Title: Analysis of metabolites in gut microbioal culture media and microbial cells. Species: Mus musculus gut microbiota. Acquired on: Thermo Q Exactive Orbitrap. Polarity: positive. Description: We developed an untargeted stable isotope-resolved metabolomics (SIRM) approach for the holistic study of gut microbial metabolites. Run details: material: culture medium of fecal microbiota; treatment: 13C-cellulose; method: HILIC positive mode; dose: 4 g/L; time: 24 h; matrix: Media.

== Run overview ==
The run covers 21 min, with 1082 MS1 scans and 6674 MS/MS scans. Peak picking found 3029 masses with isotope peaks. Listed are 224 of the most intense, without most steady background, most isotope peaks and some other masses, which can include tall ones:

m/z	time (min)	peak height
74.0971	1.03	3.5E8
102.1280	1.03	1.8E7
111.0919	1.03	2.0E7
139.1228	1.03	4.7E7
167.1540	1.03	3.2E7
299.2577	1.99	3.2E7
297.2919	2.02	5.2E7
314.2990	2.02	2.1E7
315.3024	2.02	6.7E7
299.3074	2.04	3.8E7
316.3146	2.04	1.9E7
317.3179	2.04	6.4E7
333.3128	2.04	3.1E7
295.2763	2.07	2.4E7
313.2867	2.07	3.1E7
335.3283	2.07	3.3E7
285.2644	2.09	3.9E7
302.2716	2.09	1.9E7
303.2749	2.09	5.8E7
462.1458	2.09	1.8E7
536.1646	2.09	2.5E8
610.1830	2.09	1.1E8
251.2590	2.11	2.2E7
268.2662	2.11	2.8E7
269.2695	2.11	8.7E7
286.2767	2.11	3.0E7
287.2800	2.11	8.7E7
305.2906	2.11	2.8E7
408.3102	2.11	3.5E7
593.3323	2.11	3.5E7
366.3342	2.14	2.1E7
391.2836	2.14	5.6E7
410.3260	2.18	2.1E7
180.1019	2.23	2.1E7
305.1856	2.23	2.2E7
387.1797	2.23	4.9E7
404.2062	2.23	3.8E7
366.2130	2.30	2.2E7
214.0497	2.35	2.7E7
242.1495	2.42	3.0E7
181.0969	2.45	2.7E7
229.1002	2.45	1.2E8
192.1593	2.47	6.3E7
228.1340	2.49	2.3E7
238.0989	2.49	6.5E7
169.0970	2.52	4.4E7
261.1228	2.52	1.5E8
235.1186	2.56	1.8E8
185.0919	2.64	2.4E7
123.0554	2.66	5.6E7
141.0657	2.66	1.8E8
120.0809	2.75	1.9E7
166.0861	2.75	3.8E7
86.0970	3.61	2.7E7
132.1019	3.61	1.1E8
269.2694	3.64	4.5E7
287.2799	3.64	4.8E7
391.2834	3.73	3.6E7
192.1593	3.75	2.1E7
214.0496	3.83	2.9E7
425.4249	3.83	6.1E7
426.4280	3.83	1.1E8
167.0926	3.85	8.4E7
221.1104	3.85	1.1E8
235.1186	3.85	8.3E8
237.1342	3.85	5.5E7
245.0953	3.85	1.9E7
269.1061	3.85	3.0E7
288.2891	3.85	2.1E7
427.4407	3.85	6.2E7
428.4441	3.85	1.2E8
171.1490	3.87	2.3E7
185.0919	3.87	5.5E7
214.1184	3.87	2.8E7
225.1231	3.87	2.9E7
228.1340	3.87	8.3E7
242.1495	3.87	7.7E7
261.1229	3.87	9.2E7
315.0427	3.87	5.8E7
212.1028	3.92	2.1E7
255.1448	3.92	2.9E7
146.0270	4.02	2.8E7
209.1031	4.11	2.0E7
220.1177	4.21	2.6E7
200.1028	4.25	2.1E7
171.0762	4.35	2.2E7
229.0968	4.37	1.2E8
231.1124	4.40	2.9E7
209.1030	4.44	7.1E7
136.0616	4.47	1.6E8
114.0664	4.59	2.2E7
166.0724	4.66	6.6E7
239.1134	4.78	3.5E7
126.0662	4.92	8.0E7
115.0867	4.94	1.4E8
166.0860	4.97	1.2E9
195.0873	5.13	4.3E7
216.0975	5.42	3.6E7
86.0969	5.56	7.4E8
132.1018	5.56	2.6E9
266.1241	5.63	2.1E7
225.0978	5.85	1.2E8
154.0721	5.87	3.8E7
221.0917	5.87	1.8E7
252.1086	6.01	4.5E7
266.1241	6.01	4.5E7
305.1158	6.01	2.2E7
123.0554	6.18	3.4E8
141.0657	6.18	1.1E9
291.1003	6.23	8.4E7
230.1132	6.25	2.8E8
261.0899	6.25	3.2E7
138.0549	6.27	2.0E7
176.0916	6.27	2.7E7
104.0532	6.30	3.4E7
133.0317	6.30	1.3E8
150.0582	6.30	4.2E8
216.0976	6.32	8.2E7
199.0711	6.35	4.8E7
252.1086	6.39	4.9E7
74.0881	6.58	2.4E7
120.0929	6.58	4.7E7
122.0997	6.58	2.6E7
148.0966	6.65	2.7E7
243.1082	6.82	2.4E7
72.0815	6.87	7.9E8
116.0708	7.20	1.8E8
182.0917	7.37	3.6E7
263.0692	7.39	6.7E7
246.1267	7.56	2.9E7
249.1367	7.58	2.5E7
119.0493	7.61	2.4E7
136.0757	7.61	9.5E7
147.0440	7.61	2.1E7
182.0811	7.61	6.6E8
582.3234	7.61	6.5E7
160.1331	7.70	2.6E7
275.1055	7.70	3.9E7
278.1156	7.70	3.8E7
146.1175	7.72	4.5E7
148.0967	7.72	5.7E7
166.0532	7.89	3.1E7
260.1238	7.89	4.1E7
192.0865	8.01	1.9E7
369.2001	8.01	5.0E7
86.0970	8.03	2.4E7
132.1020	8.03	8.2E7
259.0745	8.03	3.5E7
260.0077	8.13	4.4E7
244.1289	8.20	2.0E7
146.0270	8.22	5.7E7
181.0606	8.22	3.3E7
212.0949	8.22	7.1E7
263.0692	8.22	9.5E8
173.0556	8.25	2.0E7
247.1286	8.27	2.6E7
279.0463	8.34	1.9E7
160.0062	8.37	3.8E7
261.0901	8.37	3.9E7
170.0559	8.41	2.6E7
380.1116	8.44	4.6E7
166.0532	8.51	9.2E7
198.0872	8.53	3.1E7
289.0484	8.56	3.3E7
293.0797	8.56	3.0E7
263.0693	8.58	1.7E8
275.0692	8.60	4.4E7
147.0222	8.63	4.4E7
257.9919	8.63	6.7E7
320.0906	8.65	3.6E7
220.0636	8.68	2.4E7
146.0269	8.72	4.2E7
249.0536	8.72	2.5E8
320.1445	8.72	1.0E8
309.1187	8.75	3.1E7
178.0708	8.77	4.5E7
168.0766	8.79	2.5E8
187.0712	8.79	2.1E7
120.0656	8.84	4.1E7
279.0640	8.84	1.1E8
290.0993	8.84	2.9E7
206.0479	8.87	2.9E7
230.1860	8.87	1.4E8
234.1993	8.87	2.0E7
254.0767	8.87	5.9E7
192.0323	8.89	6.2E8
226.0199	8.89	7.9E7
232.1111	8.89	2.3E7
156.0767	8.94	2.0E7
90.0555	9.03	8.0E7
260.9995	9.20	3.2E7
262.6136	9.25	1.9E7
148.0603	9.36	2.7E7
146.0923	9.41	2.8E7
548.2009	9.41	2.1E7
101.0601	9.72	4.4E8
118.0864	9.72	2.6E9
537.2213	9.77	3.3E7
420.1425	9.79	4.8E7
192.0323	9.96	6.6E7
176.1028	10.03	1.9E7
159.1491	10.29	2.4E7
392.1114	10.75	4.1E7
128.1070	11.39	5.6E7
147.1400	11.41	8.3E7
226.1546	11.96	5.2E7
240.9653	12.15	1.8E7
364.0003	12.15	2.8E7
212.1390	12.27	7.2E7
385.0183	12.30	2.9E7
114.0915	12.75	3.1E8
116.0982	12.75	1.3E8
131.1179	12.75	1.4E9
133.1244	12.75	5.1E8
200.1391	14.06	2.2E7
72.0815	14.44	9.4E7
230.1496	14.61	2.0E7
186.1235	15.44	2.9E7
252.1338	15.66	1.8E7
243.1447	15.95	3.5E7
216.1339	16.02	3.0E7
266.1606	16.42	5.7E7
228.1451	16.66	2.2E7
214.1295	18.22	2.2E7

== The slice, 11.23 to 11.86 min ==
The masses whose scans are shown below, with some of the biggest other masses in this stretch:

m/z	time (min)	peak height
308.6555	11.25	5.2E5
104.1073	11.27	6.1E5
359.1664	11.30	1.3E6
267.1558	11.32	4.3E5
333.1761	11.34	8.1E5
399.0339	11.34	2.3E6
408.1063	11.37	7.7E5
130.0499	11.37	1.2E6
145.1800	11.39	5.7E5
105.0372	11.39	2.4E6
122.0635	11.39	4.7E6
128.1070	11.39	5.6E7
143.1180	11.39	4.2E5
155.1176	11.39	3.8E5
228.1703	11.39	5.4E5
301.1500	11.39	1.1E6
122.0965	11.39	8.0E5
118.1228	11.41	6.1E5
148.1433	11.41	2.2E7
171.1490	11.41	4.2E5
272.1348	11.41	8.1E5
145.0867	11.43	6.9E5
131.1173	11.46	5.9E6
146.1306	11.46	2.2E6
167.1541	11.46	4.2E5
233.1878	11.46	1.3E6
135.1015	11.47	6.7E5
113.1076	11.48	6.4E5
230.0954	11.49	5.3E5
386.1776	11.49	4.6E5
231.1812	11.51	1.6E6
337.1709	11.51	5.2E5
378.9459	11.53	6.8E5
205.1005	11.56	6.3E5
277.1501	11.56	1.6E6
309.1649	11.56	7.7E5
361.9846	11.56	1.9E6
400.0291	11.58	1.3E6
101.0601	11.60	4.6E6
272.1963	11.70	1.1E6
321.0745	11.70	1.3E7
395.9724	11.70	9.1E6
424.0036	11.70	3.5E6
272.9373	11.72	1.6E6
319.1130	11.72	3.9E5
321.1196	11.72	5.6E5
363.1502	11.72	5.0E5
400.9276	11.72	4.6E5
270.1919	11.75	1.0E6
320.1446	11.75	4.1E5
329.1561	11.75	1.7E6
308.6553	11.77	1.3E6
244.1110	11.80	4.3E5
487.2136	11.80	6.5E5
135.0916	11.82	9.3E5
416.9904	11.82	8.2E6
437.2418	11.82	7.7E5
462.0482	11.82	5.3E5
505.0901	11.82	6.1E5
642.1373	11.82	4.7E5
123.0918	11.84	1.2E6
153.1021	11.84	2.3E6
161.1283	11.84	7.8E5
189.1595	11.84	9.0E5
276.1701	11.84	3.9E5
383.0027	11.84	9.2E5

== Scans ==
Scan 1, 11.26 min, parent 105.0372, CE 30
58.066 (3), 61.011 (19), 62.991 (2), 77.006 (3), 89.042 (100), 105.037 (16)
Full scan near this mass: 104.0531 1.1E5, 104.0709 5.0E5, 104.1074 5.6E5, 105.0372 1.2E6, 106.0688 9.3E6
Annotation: Tentative composition C4H9OS+.

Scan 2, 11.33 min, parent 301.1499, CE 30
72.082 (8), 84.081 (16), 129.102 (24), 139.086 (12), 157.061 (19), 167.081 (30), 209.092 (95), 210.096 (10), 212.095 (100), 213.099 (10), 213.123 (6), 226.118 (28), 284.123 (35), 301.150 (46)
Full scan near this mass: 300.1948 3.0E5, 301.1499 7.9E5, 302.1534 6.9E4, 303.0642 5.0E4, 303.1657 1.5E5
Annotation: Tentative composition C12H21N4O5+.
Fragment ions: m/z 72.082 C4H10N+; m/z 84.081 C5H10N+; m/z 129.102 C6H13N2O+; m/z 139.086 C7H11N2O+; m/z 157.061 C6H9N2O3+; m/z 167.081 C8H11N2O2+; m/z 209.092 C10H13N2O3+ (loss of C2H8N2O2); m/z 213.123 C10H17N2O3+ (loss of C2H4N2O2); m/z 226.118 C10H16N3O3+ (loss of C2H5NO2); m/z 284.123 C12H18N3O5+ (loss of NH3); m/z 301.150 precursor

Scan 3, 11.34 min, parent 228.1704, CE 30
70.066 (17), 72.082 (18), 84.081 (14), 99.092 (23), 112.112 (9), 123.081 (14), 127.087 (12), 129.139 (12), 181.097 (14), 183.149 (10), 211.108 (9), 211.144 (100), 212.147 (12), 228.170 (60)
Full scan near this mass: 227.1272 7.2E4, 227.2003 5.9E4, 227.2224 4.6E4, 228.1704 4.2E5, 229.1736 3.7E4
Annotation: Tentative composition C11H22N3O2+.
Fragment ions: m/z 70.066 C4H8N+; m/z 72.082 C4H10N+; m/z 84.081 C5H10N+; m/z 99.092 C5H11N2+; m/z 112.112 C7H14N+; m/z 123.081 C8H11O+; m/z 127.087 C6H11N2O+; m/z 129.139 C7H17N2+ (loss of C4H5NO2); m/z 183.149 C10H19N2O+ (loss of CH3NO); m/z 211.144 C11H19N2O2+ (loss of NH3); m/z 228.170 precursor

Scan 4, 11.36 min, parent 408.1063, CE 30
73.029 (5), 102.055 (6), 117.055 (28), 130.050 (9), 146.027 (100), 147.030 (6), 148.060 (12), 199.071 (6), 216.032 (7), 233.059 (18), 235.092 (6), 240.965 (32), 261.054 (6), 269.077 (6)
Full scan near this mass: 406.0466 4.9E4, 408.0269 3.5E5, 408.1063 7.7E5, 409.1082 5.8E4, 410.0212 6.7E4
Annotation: Fragments with one fitting formula: 130.050 C5H8NO3+, 117.055 C5H9O3+, 102.055 C4H8NO2+. Ranked ion formulas (unconfirmed): C14H22N3O9S+, score 0.37. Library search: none.

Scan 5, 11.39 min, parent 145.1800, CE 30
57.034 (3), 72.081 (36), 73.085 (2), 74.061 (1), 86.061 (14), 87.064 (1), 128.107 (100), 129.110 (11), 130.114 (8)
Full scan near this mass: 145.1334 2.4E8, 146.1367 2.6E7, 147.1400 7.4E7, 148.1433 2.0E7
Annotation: Formula: undetermined. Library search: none. The spectrum may be mixed.

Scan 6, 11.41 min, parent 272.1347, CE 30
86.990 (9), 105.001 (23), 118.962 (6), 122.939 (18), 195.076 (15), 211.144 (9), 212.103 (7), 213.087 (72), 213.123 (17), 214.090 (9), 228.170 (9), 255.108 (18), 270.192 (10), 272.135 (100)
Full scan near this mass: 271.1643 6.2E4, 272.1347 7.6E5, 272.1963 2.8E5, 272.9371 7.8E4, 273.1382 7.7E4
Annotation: C10H18N5O4+; most likely C10H17N5O4 as [M+H]+. No structure assigned. A better scan would help confirm this.
Fragment ions: m/z 195.076 C9H11N2O3+ (loss of CH7N3O); m/z 211.144 C9H17N5O+•; m/z 212.103 C9H14N3O3+ (loss of CH4N2O); m/z 213.087 C9H13N2O4+ (loss of CH5N3); m/z 255.108 C10H15N4O4+ (loss of NH3); m/z 272.135 precursor

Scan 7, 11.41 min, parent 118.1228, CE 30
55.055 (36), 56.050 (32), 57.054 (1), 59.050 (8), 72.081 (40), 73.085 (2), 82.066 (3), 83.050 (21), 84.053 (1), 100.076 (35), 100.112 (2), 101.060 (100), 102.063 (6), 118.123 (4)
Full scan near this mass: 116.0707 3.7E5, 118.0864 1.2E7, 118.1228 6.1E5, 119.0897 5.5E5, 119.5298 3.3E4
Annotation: C6H16NO+; most likely C6H15NO as [M+H]+. No structure assigned. Some main peaks are unassigned, so the spectrum may be mixed. The spectrum may be mixed.

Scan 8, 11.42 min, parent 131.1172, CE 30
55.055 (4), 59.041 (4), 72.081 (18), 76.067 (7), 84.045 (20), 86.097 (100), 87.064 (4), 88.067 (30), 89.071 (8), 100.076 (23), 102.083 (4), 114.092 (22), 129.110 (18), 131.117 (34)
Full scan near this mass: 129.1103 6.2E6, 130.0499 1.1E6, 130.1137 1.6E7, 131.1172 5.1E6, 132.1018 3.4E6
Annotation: Composition C6H15N2O+; not identified further.
Fragment ions: m/z 72.081 C4H10N+ (loss of C2H5NO); m/z 86.097 C5H12N+ (loss of CH3NO); m/z 100.076 C5H10NO+ (loss of CH5N); m/z 114.092 C6H12NO+ (loss of NH3); m/z 131.117 precursor

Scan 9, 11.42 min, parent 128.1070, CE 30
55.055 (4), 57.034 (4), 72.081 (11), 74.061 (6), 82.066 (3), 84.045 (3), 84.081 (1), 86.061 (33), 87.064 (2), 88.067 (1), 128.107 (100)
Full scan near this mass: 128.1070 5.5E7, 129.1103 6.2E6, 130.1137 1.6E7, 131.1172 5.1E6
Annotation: Composition C7H14NO+; not identified further.
Fragment ions: m/z 55.055 C4H7+ (loss of C3H7NO); m/z 57.034 C3H5O+ (loss of C4H9N); m/z 72.081 C4H10N+ (loss of C3H4O); m/z 74.061 C3H8NO+ (loss of C4H6); m/z 82.066 C5H8N+ (loss of C2H6O); m/z 84.045 C4H6NO+ (loss of C3H8); m/z 86.061 C4H8NO+ (loss of C3H6); m/z 128.107 precursor

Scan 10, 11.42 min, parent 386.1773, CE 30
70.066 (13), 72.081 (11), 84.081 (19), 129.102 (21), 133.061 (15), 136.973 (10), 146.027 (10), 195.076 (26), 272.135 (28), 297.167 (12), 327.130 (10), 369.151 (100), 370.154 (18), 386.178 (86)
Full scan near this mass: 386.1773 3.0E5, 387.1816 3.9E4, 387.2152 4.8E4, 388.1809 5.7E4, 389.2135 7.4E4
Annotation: Precursor loses NH3 to 369.151. Ranked ion formulas (unconfirmed): C13H28N3O10+, score 0.78. If C13H28N3O10+: assigned product ions: 369.151 C13H25N2O10+, 327.130 C12H23O10+, 297.167 C11H25N2O7+, 272.135 C9H22NO8+, 195.076 C9H11N2O3+, 133.061 C4H9N2O3+, 129.102 C6H13N2O+, 84.081 C5H10N+, 72.081 C4H10N+, 70.066 C4H8N+. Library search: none.

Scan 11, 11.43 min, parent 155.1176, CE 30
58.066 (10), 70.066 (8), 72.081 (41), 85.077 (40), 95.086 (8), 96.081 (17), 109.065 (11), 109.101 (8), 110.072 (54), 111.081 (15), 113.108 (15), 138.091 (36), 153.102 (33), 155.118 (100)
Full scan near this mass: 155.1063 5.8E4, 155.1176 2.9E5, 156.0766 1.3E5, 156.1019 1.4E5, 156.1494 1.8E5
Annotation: C8H15N2O+; most likely C8H14N2O as [M+H]+. No structure assigned.
Chance of each structure for C8H14N2O [M+H]+: C#CCC(=O)NCCCCN (in silico) (15%); other (85%)
Fragment ions: m/z 58.066 C3H8N+ (loss of C5H7NO); m/z 70.066 C4H8N+ (loss of C4H7NO); m/z 72.081 C4H10N+ (loss of C4H5NO); m/z 85.077 C4H9N2+ (loss of C4H6O); m/z 95.086 C7H11+ (loss of CH4N2O); m/z 96.081 C6H10N+ (loss of C2H5NO); m/z 109.065 C7H9O+ (loss of CH6N2); m/z 111.081 C7H11O+ (loss of CH4N2); m/z 113.108 C6H13N2+ (loss of C2H2O); m/z 138.091 C8H12NO+ (loss of NH3); m/z 155.118 precursor

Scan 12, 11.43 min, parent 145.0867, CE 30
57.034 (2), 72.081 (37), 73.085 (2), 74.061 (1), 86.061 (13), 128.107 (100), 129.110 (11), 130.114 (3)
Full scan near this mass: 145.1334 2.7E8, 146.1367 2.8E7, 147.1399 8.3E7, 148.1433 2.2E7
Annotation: Fragments with one fitting formula: 86.061 C4H8NO+, 72.081 C4H10N+. Formula: undetermined. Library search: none. The spectrum may be mixed.

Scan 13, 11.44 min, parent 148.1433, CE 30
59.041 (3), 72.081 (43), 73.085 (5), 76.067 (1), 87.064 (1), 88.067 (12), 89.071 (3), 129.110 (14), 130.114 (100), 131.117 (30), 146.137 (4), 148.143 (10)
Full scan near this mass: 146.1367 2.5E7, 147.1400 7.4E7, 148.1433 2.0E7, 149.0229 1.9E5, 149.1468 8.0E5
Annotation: Tentative composition C6H18N3O+. Another ion of the same compound would help confirm this. Some main peaks are unassigned, so the spectrum may be mixed.

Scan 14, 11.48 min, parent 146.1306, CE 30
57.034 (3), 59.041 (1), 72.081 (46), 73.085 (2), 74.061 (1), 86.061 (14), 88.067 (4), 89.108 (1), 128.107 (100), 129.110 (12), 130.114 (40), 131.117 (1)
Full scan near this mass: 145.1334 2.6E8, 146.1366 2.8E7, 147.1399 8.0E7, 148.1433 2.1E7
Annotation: Fragments with one fitting formula: 86.061 C4H8NO+, 72.081 C4H10N+. Formula: undetermined. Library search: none. The spectrum may be mixed.

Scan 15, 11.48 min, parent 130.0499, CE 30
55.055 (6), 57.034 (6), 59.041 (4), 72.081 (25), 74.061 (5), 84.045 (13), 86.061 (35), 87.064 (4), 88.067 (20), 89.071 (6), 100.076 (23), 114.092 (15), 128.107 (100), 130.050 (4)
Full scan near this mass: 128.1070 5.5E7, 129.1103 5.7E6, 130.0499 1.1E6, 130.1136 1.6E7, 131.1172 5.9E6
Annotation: Tentative composition C5H8NO3+. The call may need more than this one scan. Some main peaks are unassigned, so the spectrum may be mixed. The spectrum may be mixed.

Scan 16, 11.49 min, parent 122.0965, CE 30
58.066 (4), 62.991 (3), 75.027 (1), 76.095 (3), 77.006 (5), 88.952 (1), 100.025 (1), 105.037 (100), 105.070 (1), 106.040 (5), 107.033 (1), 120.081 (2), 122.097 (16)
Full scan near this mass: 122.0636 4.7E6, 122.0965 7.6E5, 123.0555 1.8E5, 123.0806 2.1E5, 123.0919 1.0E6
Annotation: Tentative composition C8H12N+. Another ion of the same compound would help confirm this. Some main peaks are unassigned, so the spectrum may be mixed. The spectrum may be mixed.

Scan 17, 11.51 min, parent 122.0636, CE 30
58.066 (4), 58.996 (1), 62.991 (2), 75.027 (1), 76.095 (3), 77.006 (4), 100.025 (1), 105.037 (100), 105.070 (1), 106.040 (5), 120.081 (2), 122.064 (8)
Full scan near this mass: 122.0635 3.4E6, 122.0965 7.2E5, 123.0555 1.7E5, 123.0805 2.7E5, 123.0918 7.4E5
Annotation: Composition C4H12NOS+; not identified further.
Fragment ions: m/z 105.037 C4H9OS+ (loss of NH3); m/z 122.064 precursor

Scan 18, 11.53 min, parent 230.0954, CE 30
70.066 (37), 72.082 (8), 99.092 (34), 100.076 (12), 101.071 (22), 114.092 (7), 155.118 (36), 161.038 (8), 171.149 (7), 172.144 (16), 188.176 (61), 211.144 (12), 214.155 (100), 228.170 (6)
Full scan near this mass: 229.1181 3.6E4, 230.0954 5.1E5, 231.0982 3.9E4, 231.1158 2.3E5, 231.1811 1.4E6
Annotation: Fragments with one fitting formula: 101.071 C4H9N2O+, 99.092 C5H11N2+. Formula: undetermined. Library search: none.

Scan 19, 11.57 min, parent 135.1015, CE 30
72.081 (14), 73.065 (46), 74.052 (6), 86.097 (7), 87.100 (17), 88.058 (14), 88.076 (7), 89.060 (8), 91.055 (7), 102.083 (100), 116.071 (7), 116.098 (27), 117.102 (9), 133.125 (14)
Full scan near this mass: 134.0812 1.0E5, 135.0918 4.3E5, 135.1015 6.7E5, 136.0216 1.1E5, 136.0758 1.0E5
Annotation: Fragments with one fitting formula: 89.060 C4H9O2+, 88.076 C4H10NO+, 86.097 C5H12N+, 73.065 C4H9O+, 72.081 C4H10N+. Formula: undetermined. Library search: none.

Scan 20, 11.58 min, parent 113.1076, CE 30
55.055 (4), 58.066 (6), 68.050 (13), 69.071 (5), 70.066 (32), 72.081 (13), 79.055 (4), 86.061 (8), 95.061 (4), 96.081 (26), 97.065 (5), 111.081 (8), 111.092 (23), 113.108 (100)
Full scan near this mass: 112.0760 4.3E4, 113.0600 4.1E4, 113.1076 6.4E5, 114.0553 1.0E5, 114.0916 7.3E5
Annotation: Composition C6H13N2+; not identified further.
Fragment ions: m/z 55.055 C4H7+ (loss of C2H6N2); m/z 58.066 C3H8N+ (loss of C3H5N); m/z 68.050 C4H6N+ (loss of C2H7N); m/z 69.071 C5H9+ (loss of CH4N2); m/z 70.066 C4H8N+ (loss of C2H5N); m/z 72.081 C4H10N+ (loss of C2H3N); m/z 96.081 C6H10N+ (loss of NH3); m/z 113.108 precursor

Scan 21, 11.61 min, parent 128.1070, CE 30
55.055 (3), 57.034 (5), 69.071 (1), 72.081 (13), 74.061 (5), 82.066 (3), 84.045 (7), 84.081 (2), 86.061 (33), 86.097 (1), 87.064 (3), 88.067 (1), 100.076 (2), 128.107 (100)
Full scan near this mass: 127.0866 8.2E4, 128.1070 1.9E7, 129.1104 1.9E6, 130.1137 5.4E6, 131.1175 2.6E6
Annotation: Composition C7H14NO+; not identified further.
Fragment ions: m/z 55.055 C4H7+ (loss of C3H7NO); m/z 57.034 C3H5O+ (loss of C4H9N); m/z 72.081 C4H10N+ (loss of C3H4O); m/z 74.061 C3H8NO+ (loss of C4H6); m/z 82.066 C5H8N+ (loss of C2H6O); m/z 84.045 C4H6NO+ (loss of C3H8); m/z 84.081 C5H10N+ (loss of C2H4O); m/z 86.061 C4H8NO+ (loss of C3H6); m/z 100.076 C5H10NO+ (loss of C2H4); m/z 128.107 precursor

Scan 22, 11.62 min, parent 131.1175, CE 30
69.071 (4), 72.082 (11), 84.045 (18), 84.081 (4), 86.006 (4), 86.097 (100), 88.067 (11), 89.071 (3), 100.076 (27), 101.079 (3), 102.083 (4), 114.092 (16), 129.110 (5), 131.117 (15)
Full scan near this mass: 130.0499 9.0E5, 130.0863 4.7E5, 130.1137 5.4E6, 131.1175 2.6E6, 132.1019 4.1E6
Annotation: Composition C6H15N2O+; not identified further.
Fragment ions: m/z 72.082 C4H10N+ (loss of C2H5NO); m/z 84.081 C5H10N+ (loss of CH5NO); m/z 86.097 C5H12N+ (loss of CH3NO); m/z 100.076 C5H10NO+ (loss of CH5N); m/z 114.092 C6H12NO+ (loss of NH3); m/z 131.117 precursor

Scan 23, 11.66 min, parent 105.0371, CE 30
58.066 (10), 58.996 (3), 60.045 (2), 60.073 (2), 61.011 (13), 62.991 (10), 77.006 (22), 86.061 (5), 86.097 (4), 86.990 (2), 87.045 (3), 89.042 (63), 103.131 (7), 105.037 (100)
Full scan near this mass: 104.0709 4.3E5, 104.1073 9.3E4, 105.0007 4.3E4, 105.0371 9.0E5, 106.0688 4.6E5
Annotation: Appears at about the same time as scan 17, whose fragments include this mass, so it may be a piece formed before the scan. Without that clue: Tentative composition C4H9OS+.

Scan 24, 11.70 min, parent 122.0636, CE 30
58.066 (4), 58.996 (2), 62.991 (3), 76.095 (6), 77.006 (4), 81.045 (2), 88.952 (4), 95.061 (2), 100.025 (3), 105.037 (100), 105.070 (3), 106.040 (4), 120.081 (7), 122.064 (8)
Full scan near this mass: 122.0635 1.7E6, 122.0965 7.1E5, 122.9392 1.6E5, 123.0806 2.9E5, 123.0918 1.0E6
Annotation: Tentative composition C4H12NOS+. The call may need more than this one scan.
Fragment ions: m/z 105.037 C4H9OS+ (loss of NH3); m/z 122.064 precursor

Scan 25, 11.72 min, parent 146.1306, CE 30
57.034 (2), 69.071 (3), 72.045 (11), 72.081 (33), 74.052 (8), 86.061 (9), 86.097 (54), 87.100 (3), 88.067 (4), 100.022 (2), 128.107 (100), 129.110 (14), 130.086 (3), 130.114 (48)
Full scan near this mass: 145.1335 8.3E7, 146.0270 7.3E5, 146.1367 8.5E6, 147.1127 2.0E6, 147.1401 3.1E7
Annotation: Fragments with one fitting formula: 86.097 C5H12N+, 86.061 C4H8NO+, 72.081 C4H10N+, 72.045 C3H6NO+. Possible markers: 86.097 (leucine or isoleucine immonium). Formula: undetermined. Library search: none. The spectrum may be mixed.

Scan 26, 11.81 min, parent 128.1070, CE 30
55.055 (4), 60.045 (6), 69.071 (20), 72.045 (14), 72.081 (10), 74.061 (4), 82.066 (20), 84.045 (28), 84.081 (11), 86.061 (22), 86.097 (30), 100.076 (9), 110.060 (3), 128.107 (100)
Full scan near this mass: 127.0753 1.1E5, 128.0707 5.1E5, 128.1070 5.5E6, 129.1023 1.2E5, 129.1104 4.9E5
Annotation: Composition C7H14NO+; not identified further.
Fragment ions: m/z 55.055 C4H7+ (loss of C3H7NO); m/z 60.045 C2H6NO+ (loss of C5H8); m/z 69.071 C5H9+ (loss of C2H5NO); m/z 72.045 C3H6NO+ (loss of C4H8); m/z 72.081 C4H10N+ (loss of C3H4O); m/z 74.061 C3H8NO+ (loss of C4H6); m/z 82.066 C5H8N+ (loss of C2H6O); m/z 84.045 C4H6NO+ (loss of C3H8); m/z 84.081 C5H10N+ (loss of C2H4O); m/z 86.061 C4H8NO+ (loss of C3H6); m/z 86.097 C5H12N+ (loss of C2H2O); m/z 100.076 C5H10NO+ (loss of C2H4); m/z 128.107 precursor

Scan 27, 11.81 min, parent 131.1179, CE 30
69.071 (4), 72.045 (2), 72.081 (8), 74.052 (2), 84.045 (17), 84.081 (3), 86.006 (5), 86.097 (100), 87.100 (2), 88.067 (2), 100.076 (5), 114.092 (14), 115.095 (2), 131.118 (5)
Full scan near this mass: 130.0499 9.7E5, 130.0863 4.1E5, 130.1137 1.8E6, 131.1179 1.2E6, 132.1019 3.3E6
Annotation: Level 3: related to the [M+H]+ ion of C3 1 N-Acyl Cadaverine, C=CC(=O)NCCCCCN, with -C2H2 (-26.0157 Da). (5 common, 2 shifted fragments) Formula C6H14N2O, [M+H]+. Treat the relationship as a lead only.
Fragment ions: m/z 69.071 C5H9+ (loss of CH6N2O); m/z 72.045 C3H6NO+ (loss of C3H9N); m/z 72.081 C4H10N+ (loss of C2H5NO); m/z 84.081 C5H10N+ (loss of CH5NO); m/z 86.097 C5H12N+ (loss of CH3NO); m/z 114.092 C6H12NO+ (loss of NH3); m/z 131.118 precursor

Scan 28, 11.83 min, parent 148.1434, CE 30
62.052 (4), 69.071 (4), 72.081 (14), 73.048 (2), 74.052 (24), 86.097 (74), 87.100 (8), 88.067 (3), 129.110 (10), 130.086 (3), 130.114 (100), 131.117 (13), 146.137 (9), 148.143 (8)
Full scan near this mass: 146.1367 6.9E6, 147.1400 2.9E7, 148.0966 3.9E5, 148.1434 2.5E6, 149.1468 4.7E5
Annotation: Comes out with scan 27, and the two masses fit one molecule, C6H14N2O, as [M+H]+ there and [M+NH4]+ here. So this ion is probably C6H18N3O+.

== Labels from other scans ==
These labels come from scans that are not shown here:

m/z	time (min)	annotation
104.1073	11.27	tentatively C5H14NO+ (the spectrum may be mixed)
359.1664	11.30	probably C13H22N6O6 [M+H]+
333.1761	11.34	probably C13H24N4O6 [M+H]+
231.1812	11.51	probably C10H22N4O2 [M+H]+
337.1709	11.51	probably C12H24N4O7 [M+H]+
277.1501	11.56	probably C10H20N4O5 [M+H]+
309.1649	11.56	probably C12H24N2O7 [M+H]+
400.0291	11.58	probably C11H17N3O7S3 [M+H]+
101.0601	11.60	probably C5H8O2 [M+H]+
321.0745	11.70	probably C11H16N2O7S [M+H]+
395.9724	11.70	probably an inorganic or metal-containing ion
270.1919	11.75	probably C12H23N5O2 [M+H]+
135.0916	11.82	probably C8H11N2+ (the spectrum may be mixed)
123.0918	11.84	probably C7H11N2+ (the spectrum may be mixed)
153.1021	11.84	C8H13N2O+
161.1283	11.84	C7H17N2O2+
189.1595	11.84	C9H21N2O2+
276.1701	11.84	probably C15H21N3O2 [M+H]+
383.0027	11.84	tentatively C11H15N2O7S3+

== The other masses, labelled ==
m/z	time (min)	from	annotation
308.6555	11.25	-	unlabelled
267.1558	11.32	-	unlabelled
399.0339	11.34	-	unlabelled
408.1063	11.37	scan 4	unlabelled
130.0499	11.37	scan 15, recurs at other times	tentatively C5H8NO3+ (the spectrum may be mixed) (perhaps background, or a peak's tail)
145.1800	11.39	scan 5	unlabelled
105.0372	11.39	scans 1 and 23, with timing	C4H9OS+, probably an in-source fragment of the molecule that gives 122.0635 (C4H12NOS+)
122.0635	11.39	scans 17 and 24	C4H12NOS+
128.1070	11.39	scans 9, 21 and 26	C7H14NO+
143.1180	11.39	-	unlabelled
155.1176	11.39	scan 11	probably C8H14N2O [M+H]+
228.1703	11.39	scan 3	tentatively C11H22N3O2+
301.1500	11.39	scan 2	tentatively C12H21N4O5+
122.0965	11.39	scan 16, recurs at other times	tentatively C8H12N+ (the spectrum may be mixed) (perhaps background, or a peak's tail)
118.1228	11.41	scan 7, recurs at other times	probably C6H15NO [M+H]+ (the spectrum may be mixed) (perhaps background, or a peak's tail)
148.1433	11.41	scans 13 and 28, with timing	probably [M+NH4]+ of the molecule that gives 131.1173 (C6H14N2O)
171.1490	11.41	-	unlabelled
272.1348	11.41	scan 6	probably C10H17N5O4 [M+H]+
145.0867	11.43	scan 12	unlabelled
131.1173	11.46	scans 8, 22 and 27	probably C6H14N2O [M+H]+
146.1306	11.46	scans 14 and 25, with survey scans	probably an isotope peak of 145.1334
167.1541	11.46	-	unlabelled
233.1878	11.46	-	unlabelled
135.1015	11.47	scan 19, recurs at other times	unlabelled (perhaps background, or a peak's tail)
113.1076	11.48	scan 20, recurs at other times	C6H13N2+ (perhaps background, or a peak's tail)
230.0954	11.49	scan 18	unlabelled
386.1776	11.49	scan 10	unlabelled
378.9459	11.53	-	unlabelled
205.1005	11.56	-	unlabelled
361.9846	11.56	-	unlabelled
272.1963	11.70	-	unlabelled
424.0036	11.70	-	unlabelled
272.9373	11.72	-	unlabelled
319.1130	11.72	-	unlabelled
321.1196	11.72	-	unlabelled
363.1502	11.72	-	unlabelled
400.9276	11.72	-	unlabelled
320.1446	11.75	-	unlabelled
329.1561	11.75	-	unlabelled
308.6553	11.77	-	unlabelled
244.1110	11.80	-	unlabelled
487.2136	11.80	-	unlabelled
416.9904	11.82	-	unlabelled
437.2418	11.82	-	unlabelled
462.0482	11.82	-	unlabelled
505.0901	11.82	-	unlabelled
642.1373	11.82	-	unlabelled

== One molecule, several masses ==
- At 11.46 min, 2 masses probably come from one molecule, C6H14N2O: 131.1173 [M+H]+ and 148.1433 [M+NH4]+.